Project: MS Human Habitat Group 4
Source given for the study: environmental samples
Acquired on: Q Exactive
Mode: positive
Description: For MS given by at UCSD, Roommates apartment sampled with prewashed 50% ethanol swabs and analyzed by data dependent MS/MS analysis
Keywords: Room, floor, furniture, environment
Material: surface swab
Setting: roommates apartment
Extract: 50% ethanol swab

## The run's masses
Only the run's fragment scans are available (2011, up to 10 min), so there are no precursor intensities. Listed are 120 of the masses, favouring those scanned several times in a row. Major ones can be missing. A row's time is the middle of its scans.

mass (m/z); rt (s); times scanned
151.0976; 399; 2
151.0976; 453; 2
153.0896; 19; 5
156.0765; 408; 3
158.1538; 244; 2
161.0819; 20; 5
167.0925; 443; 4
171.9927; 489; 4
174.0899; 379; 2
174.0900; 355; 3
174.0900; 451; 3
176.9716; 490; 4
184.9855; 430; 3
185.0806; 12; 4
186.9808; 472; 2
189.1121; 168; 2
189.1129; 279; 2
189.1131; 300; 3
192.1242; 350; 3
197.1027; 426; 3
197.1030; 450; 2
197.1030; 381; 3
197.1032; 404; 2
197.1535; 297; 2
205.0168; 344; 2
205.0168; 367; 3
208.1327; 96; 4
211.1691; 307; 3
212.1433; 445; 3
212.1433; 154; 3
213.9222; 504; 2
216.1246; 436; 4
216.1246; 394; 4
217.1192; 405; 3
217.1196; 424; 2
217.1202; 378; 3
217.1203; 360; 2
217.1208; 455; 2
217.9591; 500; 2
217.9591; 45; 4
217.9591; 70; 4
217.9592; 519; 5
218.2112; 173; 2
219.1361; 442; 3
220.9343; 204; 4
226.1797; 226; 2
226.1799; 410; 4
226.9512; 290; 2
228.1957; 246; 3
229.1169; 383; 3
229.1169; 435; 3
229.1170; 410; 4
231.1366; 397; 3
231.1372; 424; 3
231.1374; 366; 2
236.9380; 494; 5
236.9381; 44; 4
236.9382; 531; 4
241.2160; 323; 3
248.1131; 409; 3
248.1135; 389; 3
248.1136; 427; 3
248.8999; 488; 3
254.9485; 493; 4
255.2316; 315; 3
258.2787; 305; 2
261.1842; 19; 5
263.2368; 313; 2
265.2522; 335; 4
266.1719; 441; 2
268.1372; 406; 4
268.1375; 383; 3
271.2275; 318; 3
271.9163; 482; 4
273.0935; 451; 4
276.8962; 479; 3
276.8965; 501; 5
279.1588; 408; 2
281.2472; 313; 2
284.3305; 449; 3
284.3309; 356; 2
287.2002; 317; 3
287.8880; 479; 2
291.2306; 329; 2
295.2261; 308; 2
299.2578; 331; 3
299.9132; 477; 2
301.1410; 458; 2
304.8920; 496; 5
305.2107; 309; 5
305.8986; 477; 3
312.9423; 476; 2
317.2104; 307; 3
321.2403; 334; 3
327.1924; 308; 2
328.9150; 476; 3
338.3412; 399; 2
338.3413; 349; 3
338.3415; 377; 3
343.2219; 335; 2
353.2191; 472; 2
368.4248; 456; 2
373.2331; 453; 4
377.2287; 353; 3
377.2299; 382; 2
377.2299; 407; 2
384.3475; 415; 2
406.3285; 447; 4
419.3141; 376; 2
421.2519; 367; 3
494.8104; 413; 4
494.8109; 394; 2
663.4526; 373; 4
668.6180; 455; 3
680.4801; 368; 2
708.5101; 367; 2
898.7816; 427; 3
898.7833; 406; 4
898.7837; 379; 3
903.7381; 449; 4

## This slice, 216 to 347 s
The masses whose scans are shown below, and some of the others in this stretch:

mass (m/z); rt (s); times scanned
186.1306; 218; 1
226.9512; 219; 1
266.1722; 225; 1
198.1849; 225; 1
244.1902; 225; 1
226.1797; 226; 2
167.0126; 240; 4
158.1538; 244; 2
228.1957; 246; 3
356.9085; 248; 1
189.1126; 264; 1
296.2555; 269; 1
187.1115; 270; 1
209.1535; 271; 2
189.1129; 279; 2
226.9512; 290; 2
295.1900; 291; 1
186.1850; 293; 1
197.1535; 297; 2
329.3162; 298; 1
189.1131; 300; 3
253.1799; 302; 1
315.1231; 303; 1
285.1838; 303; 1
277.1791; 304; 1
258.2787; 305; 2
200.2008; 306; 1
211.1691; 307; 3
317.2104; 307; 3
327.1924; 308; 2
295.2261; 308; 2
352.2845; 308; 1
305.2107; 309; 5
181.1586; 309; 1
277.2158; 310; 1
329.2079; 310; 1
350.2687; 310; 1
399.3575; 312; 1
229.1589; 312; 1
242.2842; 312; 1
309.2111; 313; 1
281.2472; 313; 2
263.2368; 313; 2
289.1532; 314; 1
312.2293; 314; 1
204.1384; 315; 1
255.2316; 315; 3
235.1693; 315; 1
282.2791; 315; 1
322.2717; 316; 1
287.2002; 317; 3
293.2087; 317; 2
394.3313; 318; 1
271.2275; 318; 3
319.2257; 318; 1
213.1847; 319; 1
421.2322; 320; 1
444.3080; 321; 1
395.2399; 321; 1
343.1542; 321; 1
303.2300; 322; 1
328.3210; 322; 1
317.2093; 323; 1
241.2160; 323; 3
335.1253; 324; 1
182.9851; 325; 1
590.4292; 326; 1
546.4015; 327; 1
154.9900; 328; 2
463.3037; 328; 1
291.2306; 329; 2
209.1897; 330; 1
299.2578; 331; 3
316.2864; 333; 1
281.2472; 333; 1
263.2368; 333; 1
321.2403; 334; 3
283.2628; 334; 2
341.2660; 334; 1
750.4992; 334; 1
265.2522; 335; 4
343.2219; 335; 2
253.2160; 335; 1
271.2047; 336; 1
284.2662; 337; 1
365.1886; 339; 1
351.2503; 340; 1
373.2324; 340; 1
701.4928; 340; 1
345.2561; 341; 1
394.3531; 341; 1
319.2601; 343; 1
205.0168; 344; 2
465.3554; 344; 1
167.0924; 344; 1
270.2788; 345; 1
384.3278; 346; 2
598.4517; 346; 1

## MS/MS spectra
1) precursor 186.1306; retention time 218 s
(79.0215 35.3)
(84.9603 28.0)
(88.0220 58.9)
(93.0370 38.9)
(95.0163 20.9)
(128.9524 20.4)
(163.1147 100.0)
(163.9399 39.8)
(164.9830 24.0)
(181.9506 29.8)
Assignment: Ion formula probably C10H20NS+. Much of the strong signal is not assigned to this ion.

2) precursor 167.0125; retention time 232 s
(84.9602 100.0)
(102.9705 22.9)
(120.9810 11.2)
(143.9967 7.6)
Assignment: Reads as inorganic or metal-containing ion. Confidence 0.80.

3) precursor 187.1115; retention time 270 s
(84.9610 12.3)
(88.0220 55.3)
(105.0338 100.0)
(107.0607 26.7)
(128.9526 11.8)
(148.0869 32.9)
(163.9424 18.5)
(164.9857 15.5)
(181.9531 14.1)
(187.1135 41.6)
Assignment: Ion C13H15O+, likely [M+H]+ of C13H14O; structure open.

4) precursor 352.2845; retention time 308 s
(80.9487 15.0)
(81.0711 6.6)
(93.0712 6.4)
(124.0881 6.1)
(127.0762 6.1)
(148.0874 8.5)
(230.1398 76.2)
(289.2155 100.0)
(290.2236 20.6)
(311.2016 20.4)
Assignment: Small ions: 148.0874 C8H10N3+, 127.0762 C7H11O2+.

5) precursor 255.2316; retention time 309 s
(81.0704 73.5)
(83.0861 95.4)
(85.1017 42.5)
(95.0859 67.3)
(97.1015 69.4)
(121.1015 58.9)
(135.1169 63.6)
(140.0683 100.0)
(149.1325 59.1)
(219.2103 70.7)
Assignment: Composition C16H31O2+; not identified further. Confidence 1.00. Class: Fatty Acyls.
Peak assignments:
219.2103 C16H27+ (2 H2O lost)
135.1169 C10H15+
121.1015 C9H13+
97.1015 C7H13+ (C9H18O2 lost)
95.0859 C7H11+ (C9H20O2 lost)
85.1017 C6H13+ (C10H18O2 lost)
83.0861 C6H11+ (C10H20O2 lost)
81.0704 C6H9+ (C10H22O2 lost)

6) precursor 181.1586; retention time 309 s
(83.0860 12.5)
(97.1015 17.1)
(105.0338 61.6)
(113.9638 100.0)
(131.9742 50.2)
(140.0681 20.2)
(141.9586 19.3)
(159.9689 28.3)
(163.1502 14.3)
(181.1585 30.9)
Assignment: Composition C12H21O+; not identified further. A better scan would help confirm this. Much of the strong signal is not assigned to this ion.

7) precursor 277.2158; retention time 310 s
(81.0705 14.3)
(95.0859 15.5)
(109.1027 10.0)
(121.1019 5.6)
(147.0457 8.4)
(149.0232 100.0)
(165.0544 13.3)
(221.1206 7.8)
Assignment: Composition C18H29O2+; not identified further. A better scan would help confirm this. Much of the strong signal is not assigned to this ion.

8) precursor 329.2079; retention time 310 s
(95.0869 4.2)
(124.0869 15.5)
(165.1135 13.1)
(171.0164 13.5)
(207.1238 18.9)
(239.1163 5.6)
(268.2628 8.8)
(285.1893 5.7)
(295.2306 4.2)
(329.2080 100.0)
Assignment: Small ions: 124.0869 C6H10N3+.

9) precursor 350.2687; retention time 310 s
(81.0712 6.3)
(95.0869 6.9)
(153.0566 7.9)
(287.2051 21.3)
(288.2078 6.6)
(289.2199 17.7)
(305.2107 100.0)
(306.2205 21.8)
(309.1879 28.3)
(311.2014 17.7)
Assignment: Ion formula probably C21H36NO3+. Confidence 0.59.
Peak assignments:
306.2205 C19H30O3+•
305.2107 C19H29O3+ (C2H7N lost)
Candidates for C21H32O3 [M+NH4]+, with the chance of each:
oxymetholone, CC12CC(=CO)C(=O)CC1CCC1C2CCC2(C)C1CCC2(C)O (0.09)
Alfaxalone, CC(=O)C1CCC2C3CCC4CC(O)CCC4(C)C3C(=O)CC12C (0.04)
something else (0.87)

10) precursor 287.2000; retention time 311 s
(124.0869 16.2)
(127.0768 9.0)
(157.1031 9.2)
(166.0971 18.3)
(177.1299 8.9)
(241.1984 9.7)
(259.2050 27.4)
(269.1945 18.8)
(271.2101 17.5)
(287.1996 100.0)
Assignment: Precursor loses CO to 259.2050. Small ions: 124.0869 C6H10N3+.

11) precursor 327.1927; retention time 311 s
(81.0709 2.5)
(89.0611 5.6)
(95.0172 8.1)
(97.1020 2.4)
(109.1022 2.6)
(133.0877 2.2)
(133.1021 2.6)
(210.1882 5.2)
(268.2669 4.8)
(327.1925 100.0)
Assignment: Composition C19H28NaO3+; not identified further. Another ion of the same compound would help confirm this.

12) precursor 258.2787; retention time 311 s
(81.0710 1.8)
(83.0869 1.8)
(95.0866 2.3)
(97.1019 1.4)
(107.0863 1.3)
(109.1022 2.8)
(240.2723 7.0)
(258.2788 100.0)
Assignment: Ion formula probably C16H36NO+.

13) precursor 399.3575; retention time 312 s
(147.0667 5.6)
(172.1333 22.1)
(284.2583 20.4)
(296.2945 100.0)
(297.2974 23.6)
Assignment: Likely pendecamaine, CCCCCCCCCCCCCCCC(=O)NCCC[N+](C)(C)CC(=O)[O-] or a close isomer (C23H46N2O3, [M+H]+). Confidence 0.80. Class: Carboxylic acids and derivatives.
Peak assignments:
296.2945 C19H38NO+ (C4H9NO2 lost)
284.2583 C17H34NO2+ (C6H13NO lost)
172.1333 C9H18NO2+

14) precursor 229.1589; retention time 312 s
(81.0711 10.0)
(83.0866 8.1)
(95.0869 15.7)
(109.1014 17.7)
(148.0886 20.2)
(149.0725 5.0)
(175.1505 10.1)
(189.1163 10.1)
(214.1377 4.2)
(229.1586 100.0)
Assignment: Ion formula probably C16H21O+. Possibly formed in the source.

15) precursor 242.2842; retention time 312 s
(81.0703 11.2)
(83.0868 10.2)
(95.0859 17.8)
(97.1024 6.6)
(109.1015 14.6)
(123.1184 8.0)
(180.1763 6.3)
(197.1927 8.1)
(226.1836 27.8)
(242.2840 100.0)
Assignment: Ion formula probably C16H36N+. A better scan would help confirm this.

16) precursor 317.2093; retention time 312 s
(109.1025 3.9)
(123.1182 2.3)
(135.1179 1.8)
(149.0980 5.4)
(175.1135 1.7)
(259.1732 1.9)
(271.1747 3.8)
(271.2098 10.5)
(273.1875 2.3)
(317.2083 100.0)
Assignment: Small ions: 135.1179 C10H15+.

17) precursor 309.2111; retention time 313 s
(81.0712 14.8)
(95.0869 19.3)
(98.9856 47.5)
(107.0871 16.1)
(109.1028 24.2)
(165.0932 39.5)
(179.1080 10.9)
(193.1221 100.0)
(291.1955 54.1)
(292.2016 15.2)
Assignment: Unassigned.

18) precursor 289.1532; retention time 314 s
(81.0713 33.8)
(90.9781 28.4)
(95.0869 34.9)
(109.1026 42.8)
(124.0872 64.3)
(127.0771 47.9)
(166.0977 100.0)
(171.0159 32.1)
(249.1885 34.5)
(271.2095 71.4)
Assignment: Small ions: 166.0977 C8H12N3O+, 124.0872 C6H10N3+.

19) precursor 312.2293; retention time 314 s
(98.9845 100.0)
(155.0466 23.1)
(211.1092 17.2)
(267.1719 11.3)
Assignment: Ion C14H35NO4P+, likely [M+NH4]+ of C14H31O4P; structure open. Confidence 0.72. Class: Organic phosphoric acids and derivatives.
Peak assignments:
267.1719 C12H28O4P+ (C2H7N lost)
211.1092 C8H20O4P+ (C6H15N lost)
155.0466 C4H12O4P+ (C10H23N lost)
98.9845 H4O4P+
Candidates for C14H31O4P [M+NH4]+, with the chance of each:
dibutyl hexyl phosphate, CCCCCCOP(=O)(OCCCC)OCCCC (0.11)
butyl ethyl octyl phosphate, CCCCCCCCOP(=O)(OCC)OCCCC (0.04)
something else (0.85)

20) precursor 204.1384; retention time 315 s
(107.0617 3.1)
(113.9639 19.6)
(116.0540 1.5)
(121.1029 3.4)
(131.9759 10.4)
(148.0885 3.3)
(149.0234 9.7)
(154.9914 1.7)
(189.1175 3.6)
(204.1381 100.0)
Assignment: Ion formula probably C13H18NO+. Possibly formed in the source.

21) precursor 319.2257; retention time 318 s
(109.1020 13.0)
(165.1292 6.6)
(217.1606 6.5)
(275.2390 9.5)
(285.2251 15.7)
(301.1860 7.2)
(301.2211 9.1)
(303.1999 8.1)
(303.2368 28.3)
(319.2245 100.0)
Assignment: Small ions: 109.1020 C8H13+.

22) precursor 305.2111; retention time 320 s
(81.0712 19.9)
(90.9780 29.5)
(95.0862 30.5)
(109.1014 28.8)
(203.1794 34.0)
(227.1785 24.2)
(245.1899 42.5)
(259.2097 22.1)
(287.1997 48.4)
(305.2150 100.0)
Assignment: Precursor loses C2H4O2 to 245.1899. Small ions: 109.1014 C8H13+, 95.0862 C7H11+.

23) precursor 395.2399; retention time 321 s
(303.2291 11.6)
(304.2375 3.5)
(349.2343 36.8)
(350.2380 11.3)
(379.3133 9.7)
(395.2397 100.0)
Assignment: Ion formula probably C20H36NaO6+. Confidence 0.67.
Peak assignments:
395.2397 precursor
349.2343 C19H34NaO4+ (CH2O2 lost)
303.2291 C18H32NaO2+ (C2H4O4 lost)

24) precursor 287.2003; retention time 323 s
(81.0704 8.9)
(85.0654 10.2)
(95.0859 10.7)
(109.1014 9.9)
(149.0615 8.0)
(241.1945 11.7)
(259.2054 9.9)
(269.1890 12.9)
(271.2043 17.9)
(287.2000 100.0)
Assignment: Composition C19H27O2+; not identified further. Possibly formed in the source.

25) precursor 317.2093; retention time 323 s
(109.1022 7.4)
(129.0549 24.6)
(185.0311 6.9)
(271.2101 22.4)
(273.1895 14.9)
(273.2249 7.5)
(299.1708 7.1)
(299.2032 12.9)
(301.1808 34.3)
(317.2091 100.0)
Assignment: Ion formula probably C18H30NaO3+. A better scan would help confirm this.

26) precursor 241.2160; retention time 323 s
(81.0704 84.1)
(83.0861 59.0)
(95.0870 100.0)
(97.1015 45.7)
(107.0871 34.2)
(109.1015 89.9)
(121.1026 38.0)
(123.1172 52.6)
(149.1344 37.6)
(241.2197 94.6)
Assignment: Small ions: 123.1172 C9H15+, 109.1015 C8H13+, 97.1015 C7H13+, 83.0861 C6H11+, 81.0704 C6H9+.

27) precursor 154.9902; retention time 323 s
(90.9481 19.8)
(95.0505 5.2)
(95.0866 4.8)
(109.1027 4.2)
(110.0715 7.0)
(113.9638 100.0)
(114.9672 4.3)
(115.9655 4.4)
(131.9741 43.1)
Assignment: Reads as inorganic or metal-containing ion. Confidence 0.80.

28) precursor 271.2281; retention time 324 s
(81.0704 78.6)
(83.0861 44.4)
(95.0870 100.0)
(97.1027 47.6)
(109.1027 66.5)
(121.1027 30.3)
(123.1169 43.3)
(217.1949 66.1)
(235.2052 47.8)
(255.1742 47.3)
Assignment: Ion C16H31O3+, likely [M+H]+ of C16H30O3; structure open.

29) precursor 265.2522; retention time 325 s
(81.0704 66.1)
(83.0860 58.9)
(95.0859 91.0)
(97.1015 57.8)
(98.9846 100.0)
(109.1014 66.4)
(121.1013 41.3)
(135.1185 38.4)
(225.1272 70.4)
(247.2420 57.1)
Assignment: Precursor loses H2O to 247.2420. Small ions: 121.1013 C9H13+, 109.1014 C8H13+, 97.1015 C7H13+, 95.0859 C7H11+, 83.0860 C6H11+, 81.0704 C6H9+.

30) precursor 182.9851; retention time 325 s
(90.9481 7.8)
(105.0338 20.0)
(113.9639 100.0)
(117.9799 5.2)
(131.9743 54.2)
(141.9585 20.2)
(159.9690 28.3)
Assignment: Reads as inorganic or metal-containing ion. Confidence 0.80.

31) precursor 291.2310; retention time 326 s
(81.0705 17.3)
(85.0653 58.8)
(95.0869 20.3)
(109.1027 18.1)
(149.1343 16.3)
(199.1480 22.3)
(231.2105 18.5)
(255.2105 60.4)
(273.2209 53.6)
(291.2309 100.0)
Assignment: Tentative formulas, best first: C19H31O2+ 0.95. Top candidate: [M+H]+ of C19H30O2. If C19H31O2+: fragments: 273.2209 C19H29O+, 255.2105 C19H27+, 231.2105 C17H27+, 85.0653 C5H9O+, 81.0705 C6H9+. Precursor loses H2O to 273.2209, 2 H2O to 255.2105, C2H4O2 to 231.2105.

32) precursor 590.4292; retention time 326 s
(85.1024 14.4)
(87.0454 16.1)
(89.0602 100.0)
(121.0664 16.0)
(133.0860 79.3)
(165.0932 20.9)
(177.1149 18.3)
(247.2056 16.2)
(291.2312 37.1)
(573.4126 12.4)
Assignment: Tentatively CCCCCCCCCc1ccc(OCCOCCOCCOCCOCCOCCOCCOCCO)cc1 or a related isomer (C31H56O9, [M+NH4]+). Confidence 0.52. Class: Phenol ethers.
Peak assignments:
247.2056 C17H27O+
Candidates for C31H56O9 [M+NH4]+, with the chance of each:
CCCCCCCCCc1ccc(OCCOCCOCCOCCOCCOCCOCCOCCO)cc1 (0.30)
CCCCCCC(C)(C)c1ccc(OCCOCCOCCOCCOCCOCCOCCOCCO)cc1 (0.20)
something else (0.50)

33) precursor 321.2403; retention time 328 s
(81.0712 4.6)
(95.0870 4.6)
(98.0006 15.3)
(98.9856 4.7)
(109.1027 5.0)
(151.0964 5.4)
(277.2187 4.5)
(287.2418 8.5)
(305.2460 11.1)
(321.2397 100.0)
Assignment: Ion formula probably C18H34NaO3+. A better scan would help confirm this.

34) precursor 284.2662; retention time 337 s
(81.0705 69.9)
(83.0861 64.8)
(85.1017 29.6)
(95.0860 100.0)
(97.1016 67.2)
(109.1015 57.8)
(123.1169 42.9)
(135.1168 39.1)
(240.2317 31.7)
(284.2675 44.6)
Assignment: Ion formula probably C18H35O2+. What was isolated is the M+1 isotope of that ion. Confidence 0.78.

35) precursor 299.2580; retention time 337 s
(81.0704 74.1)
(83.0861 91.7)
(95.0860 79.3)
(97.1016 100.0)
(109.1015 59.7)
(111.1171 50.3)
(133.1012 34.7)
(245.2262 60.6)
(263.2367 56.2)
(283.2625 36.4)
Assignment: Ion C18H35O3+, likely [M+H]+ of C18H34O3; structure open. Confidence 0.80.
Peak assignments:
263.2367 C18H31O+ (2 H2O lost)
245.2262 C18H29+ (3 H2O lost)
133.1012 C10H13+
111.1171 C8H15+ (C10H20O3 lost)
109.1015 C8H13+ (C10H22O3 lost)
97.1016 C7H13+
95.0860 C7H11+
83.0861 C6H11+
81.0704 C6H9+
Candidates for C18H34O3 [M+H]+, with the chance of each:
FA 18:1+1O, CCCCCCCCC1OC1CCCCCCCC(=O)O (0.31)
10-Oxooctadecanoic acid, CCCCCCCCC(=O)CCCCCCCCC(=O)O (0.05)
12-Oxooctadecanoic acid, CCCCCCC(=O)CCCCCCCCCCC(=O)O (0.04)
something else (0.60)

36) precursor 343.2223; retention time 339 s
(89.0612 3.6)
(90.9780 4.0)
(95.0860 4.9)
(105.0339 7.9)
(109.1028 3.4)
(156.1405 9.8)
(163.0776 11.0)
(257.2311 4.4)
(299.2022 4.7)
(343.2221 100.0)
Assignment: Elutes with scan 35, and the two masses fit one molecule, C18H34O3, as [M+H]+ there and [M+2Na-H]+ here. Without that clue: Small ions: 95.0860 C7H11+.

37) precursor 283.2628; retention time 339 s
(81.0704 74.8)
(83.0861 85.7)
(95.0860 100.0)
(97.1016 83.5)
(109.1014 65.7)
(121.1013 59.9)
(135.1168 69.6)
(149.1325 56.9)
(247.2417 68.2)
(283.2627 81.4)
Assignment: C18H34O2, [M+H]+: FA 18:1 or an isomer (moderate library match). Double-bond position and branching are not determined.
Peak assignments:
283.2627 precursor
247.2417 C18H31+ (2 H2O lost)
149.1325 C11H17+
135.1168 C10H15+
121.1013 C9H13+
109.1014 C8H13+ (C10H22O2 lost)
97.1016 C7H13+ (C11H22O2 lost)
95.0860 C7H11+ (C11H24O2 lost)

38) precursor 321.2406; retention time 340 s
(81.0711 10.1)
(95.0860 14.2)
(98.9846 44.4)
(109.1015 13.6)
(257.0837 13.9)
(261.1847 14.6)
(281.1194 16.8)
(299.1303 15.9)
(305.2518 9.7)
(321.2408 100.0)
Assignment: Comes out with scan 35, and the two masses fit one molecule, C18H34O3, as [M+H]+ there and [M+Na]+ here. The ion is then C18H34NaO3+.

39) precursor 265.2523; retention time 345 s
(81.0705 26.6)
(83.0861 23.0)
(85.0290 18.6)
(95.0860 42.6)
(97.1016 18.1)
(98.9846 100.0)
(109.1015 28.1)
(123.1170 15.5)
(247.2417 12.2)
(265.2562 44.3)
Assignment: Comes out with scan 37, and the two masses fit one molecule, C18H34O2, as [M+H]+ there and [M+H-H2O]+ here. The ion is then C18H33O+.
Peak assignments:
265.2562 precursor
247.2417 C18H31+ (H2O lost)
123.1170 C9H15+ (C9H18O lost)
109.1015 C8H13+ (C10H20O lost)
97.1016 C7H13+ (C11H20O lost)
95.0860 C7H11+ (C11H22O lost)
83.0861 C6H11+ (C12H22O lost)
81.0705 C6H9+ (C12H24O lost)

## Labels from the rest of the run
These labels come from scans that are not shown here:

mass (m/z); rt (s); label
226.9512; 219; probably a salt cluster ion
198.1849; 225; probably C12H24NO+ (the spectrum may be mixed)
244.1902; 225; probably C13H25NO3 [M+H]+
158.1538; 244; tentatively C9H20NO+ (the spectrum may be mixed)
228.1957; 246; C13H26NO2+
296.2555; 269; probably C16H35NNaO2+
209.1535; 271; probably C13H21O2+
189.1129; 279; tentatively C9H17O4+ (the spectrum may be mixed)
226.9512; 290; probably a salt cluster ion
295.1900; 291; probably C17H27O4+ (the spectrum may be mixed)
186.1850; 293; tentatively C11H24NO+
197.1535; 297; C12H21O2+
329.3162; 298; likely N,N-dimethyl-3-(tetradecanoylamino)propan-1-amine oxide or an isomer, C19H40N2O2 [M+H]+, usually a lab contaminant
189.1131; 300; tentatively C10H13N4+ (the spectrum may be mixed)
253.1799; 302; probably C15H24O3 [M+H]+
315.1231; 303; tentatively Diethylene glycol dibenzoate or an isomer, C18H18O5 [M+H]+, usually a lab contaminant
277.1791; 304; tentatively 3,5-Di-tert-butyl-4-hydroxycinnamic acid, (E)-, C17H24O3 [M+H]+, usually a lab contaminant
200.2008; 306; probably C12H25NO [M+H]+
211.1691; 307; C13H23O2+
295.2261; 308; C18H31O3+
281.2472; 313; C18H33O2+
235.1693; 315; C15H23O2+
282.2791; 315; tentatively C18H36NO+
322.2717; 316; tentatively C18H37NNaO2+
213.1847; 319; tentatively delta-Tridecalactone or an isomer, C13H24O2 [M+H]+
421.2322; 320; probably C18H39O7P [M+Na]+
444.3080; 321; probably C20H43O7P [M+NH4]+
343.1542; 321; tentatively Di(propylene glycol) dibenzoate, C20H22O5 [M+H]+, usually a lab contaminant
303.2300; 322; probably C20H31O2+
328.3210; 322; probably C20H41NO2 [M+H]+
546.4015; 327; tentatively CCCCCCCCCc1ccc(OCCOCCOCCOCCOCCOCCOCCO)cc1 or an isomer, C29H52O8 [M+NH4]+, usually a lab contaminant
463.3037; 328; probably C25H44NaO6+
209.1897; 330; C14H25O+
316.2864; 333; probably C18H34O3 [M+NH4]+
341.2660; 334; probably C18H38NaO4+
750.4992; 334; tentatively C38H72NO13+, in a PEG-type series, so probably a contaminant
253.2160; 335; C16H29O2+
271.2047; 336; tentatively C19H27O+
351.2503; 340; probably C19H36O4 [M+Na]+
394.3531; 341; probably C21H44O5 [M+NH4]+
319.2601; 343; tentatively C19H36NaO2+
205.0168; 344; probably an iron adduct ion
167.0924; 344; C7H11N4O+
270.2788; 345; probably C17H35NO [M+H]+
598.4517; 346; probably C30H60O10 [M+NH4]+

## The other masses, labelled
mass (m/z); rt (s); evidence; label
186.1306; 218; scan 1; tentatively C10H20NS+ (the spectrum may be mixed)
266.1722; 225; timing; probably [M+Na]+ of the molecule that gives 244.1902 (C13H25NO3)
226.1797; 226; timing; probably [M+H-H2O]+ of the molecule that gives 244.1902 (C13H25NO3)
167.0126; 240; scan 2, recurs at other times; probably an inorganic or metal-containing ion (perhaps background, or a peak's tail)
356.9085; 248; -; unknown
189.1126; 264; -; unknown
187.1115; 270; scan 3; probably C13H14O [M+H]+
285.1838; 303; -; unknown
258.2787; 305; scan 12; tentatively C16H36NO+
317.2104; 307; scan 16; unknown
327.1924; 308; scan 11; probably C19H28NaO3+
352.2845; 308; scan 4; unknown
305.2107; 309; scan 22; unknown
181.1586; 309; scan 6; probably C12H21O+ (the spectrum may be mixed)
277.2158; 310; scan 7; probably C18H29O2+ (the spectrum may be mixed)
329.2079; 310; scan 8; unknown
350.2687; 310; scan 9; tentatively C21H36NO3+
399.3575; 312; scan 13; likely pendecamaine or an isomer, C23H46N2O3 [M+H]+, usually a lab contaminant
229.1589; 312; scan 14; tentatively C16H21O+
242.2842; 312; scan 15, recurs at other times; tentatively C16H36N+ (perhaps background, or a peak's tail)
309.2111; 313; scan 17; unknown
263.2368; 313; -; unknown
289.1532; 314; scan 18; unknown
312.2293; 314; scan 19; probably C14H31O4P [M+NH4]+
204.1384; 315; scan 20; tentatively C13H18NO+
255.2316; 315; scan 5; C16H31O2+
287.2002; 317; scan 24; probably C19H27O2+
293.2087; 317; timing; probably [M+Na]+ of the molecule that gives 271.2275 (C16H30O3)
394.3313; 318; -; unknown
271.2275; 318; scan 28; probably C16H30O3 [M+H]+
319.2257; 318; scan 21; unknown
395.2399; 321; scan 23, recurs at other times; tentatively C20H36NaO6+ (perhaps background, or a peak's tail)
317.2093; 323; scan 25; tentatively C18H30NaO3+
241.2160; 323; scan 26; unknown
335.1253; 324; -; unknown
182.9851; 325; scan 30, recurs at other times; probably an inorganic or metal-containing ion (perhaps background, or a peak's tail)
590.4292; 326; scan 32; tentatively CCCCCCCCCc1ccc(OCCOCCOCCOCCOCCOCCOCCOCCO)cc1 or an isomer, C31H56O9 [M+NH4]+, usually a lab contaminant
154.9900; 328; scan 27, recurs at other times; probably an inorganic or metal-containing ion (perhaps background, or a peak's tail)
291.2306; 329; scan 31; unknown
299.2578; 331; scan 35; probably C18H34O3 [M+H]+
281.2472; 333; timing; probably [M+H-H2O]+ of the molecule that gives 299.2578 (C18H34O3)
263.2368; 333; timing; probably [M+H-2H2O]+ of the molecule that gives 299.2578 (C18H34O3)
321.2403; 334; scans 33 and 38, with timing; probably [M+Na]+ of the molecule that gives 299.2578 (C18H34O3)
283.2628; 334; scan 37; tentatively FA 18:1 or an isomer, C18H34O2 [M+H]+
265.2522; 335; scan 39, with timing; probably [M+H-H2O]+ of the molecule that gives 283.2628 (tentatively FA 18:1 or an isomer)
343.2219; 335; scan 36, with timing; probably [M+2Na-H]+ of the molecule that gives 299.2578 (C18H34O3)
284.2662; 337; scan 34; perhaps an isotope peak of C18H35O2+
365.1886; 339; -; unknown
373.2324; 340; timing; probably [M+2Na-H]+ of the molecule that gives 351.2503 (C19H36O4)
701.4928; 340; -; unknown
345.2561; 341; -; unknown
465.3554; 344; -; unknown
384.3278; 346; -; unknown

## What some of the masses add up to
- At 225 s, 3 masses probably come from one molecule, C13H25NO3: 244.1902 [M+H]+, 266.1722 [M+Na]+ and 226.1797 [M+H-H2O]+.
- At 318 s, 2 masses probably come from one molecule, C16H30O3: 271.2275 [M+H]+ and 293.2087 [M+Na]+.
- At 331 s, 5 masses probably come from one molecule, C18H34O3: 299.2578 [M+H]+, 321.2403 [M+Na]+, 281.2472 [M+H-H2O]+, 263.2368 [M+H-2H2O]+ and 343.2219 [M+2Na-H]+.
- At 334 s, 2 masses probably come from one molecule, tentatively FA 18:1 or an isomer (C18H34O2): 283.2628 [M+H]+ and 265.2522 [M+H-H2O]+.
- At 340 s, 2 masses probably come from one molecule, C19H36O4: 351.2503 [M+Na]+ and 373.2324 [M+2Na-H]+.